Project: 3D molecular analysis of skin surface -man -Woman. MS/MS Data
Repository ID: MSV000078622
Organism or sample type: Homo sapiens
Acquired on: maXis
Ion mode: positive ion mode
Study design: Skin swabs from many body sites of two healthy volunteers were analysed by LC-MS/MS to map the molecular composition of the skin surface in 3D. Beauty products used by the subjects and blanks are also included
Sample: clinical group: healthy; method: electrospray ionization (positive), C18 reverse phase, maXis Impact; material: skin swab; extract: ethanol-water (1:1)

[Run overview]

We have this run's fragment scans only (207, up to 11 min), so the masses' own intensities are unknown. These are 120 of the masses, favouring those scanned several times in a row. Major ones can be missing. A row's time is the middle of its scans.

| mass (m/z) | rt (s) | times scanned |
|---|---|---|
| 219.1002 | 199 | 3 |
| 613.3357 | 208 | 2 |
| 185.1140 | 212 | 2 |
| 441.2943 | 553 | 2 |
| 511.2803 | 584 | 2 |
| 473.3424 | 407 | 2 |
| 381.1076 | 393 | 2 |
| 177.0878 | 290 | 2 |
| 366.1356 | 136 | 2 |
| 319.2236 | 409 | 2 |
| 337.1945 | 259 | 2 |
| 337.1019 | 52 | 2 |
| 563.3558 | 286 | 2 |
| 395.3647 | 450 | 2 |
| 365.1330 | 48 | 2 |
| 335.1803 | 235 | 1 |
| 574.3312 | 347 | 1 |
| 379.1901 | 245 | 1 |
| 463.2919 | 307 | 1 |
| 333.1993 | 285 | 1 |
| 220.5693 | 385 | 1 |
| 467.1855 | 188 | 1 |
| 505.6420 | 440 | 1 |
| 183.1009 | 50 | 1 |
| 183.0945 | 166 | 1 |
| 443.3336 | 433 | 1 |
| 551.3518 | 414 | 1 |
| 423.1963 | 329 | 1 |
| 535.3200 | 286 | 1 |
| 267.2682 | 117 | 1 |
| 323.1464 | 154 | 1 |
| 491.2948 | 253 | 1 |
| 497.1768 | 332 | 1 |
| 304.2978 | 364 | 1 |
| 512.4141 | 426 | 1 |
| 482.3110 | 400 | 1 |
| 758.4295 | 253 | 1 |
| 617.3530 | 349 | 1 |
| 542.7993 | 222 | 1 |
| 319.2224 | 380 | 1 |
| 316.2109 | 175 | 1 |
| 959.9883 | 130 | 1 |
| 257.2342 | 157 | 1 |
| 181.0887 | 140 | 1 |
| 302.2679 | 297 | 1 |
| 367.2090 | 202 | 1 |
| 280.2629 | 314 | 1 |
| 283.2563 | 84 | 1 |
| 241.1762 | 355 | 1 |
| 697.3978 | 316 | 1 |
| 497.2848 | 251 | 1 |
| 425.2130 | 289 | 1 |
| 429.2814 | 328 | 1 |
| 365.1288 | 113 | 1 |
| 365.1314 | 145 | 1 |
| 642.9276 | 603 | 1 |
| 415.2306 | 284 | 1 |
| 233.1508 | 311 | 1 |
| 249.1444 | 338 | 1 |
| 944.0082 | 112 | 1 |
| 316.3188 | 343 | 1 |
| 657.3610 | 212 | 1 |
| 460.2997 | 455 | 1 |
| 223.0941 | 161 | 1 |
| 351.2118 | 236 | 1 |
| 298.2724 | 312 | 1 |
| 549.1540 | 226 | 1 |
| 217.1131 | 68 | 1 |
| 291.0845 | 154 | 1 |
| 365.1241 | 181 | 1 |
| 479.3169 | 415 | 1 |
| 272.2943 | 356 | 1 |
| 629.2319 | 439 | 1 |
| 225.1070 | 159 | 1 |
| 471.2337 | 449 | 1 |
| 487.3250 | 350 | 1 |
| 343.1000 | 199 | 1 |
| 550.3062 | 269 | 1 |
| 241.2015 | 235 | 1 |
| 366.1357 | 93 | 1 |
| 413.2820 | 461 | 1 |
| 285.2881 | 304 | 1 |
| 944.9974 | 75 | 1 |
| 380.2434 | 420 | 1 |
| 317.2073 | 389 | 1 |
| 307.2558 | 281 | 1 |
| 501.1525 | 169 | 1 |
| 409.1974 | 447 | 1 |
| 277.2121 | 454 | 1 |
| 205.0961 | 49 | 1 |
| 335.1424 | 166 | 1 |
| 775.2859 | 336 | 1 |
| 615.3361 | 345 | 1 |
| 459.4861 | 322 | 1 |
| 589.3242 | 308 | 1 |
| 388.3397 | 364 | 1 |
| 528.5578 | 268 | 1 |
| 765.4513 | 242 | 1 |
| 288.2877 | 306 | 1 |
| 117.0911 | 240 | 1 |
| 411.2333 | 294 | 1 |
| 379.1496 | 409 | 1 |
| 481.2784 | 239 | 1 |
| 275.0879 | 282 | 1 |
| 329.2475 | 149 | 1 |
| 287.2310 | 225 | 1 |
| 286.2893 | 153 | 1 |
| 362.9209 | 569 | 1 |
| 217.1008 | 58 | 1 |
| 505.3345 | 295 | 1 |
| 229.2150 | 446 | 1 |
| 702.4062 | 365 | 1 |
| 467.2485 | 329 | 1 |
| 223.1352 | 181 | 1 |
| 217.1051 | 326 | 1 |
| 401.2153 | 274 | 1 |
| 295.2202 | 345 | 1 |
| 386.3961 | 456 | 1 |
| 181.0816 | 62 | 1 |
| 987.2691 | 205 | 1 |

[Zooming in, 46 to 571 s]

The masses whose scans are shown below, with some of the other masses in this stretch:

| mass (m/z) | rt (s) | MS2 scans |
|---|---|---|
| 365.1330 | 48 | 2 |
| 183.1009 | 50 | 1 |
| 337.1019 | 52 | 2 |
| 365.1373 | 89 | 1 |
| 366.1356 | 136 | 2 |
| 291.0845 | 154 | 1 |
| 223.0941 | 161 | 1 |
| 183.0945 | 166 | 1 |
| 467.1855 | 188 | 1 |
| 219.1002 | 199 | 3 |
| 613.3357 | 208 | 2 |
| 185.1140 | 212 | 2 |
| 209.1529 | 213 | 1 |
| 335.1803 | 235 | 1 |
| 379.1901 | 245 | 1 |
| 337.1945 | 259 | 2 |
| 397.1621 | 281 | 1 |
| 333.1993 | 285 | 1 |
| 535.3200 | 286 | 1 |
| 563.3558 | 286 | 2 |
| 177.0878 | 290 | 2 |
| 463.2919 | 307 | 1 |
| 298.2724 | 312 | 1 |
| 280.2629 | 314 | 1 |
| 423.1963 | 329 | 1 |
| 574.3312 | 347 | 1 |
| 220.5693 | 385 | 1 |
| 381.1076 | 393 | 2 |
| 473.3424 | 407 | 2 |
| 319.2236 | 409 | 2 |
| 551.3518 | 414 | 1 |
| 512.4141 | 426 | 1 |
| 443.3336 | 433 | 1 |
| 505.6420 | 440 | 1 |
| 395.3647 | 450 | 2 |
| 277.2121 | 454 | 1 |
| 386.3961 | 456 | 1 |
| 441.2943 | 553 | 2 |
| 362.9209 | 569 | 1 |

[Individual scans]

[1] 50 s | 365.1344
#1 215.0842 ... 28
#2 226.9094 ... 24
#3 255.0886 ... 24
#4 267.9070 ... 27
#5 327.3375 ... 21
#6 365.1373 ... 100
Composition C20H22NaO5+; not identified further. This ion alone may not settle the call.

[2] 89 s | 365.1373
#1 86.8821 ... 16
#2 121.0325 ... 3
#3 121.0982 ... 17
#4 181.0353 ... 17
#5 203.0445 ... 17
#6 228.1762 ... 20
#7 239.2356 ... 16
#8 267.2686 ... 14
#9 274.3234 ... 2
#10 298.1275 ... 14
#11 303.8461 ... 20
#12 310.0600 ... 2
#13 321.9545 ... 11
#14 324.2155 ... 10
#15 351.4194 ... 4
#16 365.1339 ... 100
Best ion formula, uncertain: C20H22NaO5+. This ion alone may not settle the call. Some main peaks are unassigned, so the spectrum may be mixed.

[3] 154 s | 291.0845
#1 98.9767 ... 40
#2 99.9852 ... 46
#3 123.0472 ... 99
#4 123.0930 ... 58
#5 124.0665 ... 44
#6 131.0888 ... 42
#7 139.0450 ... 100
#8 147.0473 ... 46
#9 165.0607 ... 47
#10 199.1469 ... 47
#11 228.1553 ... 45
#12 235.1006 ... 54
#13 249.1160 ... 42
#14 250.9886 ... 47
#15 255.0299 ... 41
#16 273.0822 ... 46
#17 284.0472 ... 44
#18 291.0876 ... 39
Best ion formula, uncertain: C15H15O6+. A better scan would help confirm this. Some main peaks are unassigned, so the spectrum may be mixed.

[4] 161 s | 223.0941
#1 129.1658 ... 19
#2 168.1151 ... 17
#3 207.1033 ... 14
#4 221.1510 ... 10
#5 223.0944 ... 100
Best ion formula, uncertain: C10H16NaO4+.

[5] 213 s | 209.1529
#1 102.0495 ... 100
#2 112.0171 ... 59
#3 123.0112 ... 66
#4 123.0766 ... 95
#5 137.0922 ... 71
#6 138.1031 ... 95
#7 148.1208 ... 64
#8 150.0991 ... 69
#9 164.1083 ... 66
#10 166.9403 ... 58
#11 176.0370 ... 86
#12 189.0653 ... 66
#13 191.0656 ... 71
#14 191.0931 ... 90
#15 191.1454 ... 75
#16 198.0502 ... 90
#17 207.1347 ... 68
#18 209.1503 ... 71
Best ion formula, uncertain: C13H21O2+. A better scan would help confirm this. Some main peaks are unassigned, so the spectrum may be mixed.

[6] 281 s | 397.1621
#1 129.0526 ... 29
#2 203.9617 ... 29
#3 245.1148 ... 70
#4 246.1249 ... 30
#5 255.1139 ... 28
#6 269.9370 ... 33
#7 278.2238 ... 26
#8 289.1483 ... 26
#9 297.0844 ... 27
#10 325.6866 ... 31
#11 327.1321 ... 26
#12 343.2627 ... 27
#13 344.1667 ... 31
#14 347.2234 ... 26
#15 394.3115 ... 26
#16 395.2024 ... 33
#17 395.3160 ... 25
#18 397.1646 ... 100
Best ion formula, uncertain: C21H26NaO6+. Some main peaks are unassigned, so the spectrum may be mixed.

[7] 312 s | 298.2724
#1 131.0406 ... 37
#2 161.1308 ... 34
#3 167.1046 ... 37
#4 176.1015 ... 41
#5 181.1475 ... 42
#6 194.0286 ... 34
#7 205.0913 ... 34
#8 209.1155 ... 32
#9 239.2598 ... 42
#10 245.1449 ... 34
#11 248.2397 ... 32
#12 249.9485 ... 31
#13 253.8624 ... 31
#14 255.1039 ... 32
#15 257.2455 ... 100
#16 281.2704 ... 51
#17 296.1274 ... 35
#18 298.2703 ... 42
Best ion formula, uncertain: C18H36NO2+. Some main peaks are unassigned, so the spectrum may be mixed.

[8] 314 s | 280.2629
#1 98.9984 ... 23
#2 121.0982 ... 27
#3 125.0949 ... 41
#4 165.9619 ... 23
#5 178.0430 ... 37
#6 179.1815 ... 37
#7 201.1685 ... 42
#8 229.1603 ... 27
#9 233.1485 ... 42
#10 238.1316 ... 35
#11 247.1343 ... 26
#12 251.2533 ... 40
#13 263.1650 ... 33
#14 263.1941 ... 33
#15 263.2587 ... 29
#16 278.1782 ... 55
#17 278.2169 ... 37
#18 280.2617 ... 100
Best ion formula, uncertain: C18H34NO+. This ion alone may not settle the call. Some main peaks are unassigned, so the spectrum may be mixed.

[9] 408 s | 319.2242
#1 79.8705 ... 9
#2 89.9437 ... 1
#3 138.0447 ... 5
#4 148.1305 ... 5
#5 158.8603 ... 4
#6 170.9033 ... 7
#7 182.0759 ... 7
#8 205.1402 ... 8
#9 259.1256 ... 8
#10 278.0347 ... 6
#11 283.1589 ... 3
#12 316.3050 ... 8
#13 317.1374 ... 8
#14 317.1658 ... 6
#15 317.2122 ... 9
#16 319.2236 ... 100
Best ion formula, uncertain: C18H32NaO3+. This ion alone may not settle the call.

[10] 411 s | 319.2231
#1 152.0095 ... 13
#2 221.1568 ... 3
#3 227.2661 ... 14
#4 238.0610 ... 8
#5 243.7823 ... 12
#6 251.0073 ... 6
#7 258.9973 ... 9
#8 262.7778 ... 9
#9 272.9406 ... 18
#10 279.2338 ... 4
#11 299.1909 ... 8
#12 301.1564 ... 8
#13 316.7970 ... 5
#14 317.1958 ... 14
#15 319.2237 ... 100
Best ion formula, uncertain: C18H32NaO3+. This ion alone may not settle the call.

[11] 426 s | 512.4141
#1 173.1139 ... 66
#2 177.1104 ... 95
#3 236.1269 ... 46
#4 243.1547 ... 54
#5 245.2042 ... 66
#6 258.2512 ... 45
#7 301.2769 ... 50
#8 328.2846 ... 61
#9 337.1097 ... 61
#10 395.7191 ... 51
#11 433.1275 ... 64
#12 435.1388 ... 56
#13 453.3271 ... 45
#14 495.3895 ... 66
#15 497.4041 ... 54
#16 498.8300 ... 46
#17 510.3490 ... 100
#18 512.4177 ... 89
Best ion formula, uncertain: C26H58NO8+. A better scan would help confirm this. Some main peaks are unassigned, so the spectrum may be mixed.

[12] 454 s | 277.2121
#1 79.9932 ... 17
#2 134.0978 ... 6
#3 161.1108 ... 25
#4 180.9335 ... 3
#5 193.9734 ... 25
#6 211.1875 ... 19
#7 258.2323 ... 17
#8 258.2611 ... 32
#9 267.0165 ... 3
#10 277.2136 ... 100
Best ion formula, uncertain: C16H30NaO2+. This ion alone may not settle the call.

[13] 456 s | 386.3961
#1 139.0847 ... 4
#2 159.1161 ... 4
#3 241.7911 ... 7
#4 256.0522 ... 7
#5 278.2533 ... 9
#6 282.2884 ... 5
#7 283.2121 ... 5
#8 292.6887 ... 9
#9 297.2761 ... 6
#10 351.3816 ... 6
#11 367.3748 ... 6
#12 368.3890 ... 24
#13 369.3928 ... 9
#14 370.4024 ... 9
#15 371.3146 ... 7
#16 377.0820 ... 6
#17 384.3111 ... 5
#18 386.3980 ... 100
Best ion formula, uncertain: C24H52NO2+. A better scan would help confirm this.

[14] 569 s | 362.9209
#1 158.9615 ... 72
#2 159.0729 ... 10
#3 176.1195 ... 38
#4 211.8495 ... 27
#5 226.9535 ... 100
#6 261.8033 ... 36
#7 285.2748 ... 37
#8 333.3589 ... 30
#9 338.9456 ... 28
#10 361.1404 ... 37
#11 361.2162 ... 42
Reads as inorganic or metal-containing ion. A better scan would help confirm this.

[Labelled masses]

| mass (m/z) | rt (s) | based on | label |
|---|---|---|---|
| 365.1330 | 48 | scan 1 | probably C20H22NaO5+ |
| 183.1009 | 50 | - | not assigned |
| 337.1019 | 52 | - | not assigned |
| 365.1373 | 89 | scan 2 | tentatively C20H22NaO5+ (the spectrum may be mixed) |
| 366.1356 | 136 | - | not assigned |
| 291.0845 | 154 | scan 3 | tentatively C15H15O6+ (the spectrum may be mixed) |
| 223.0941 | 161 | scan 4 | tentatively C10H16NaO4+ |
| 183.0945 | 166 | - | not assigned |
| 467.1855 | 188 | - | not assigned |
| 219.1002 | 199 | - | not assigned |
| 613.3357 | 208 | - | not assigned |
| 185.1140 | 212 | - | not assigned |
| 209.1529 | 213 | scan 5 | tentatively C13H21O2+ (the spectrum may be mixed) |
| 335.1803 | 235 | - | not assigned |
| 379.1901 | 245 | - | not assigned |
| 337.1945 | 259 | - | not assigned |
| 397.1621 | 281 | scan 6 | tentatively C21H26NaO6+ (the spectrum may be mixed) |
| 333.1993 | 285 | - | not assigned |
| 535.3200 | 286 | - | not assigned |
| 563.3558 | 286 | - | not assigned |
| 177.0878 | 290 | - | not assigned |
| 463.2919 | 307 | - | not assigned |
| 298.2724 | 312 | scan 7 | tentatively C18H36NO2+ (the spectrum may be mixed) |
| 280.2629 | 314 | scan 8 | tentatively C18H34NO+ (the spectrum may be mixed) |
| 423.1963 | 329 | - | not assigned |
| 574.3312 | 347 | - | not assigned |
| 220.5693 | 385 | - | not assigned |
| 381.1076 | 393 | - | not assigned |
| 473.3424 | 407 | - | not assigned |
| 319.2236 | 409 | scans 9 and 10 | tentatively C18H32NaO3+ |
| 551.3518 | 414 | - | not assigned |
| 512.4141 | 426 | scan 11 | tentatively C26H58NO8+ (the spectrum may be mixed) |
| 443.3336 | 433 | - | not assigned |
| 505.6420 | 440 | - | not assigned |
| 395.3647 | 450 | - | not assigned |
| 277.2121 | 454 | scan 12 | tentatively C16H30NaO2+ |
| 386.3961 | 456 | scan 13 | tentatively C24H52NO2+ |
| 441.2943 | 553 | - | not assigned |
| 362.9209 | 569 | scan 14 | probably an inorganic or metal-containing ion |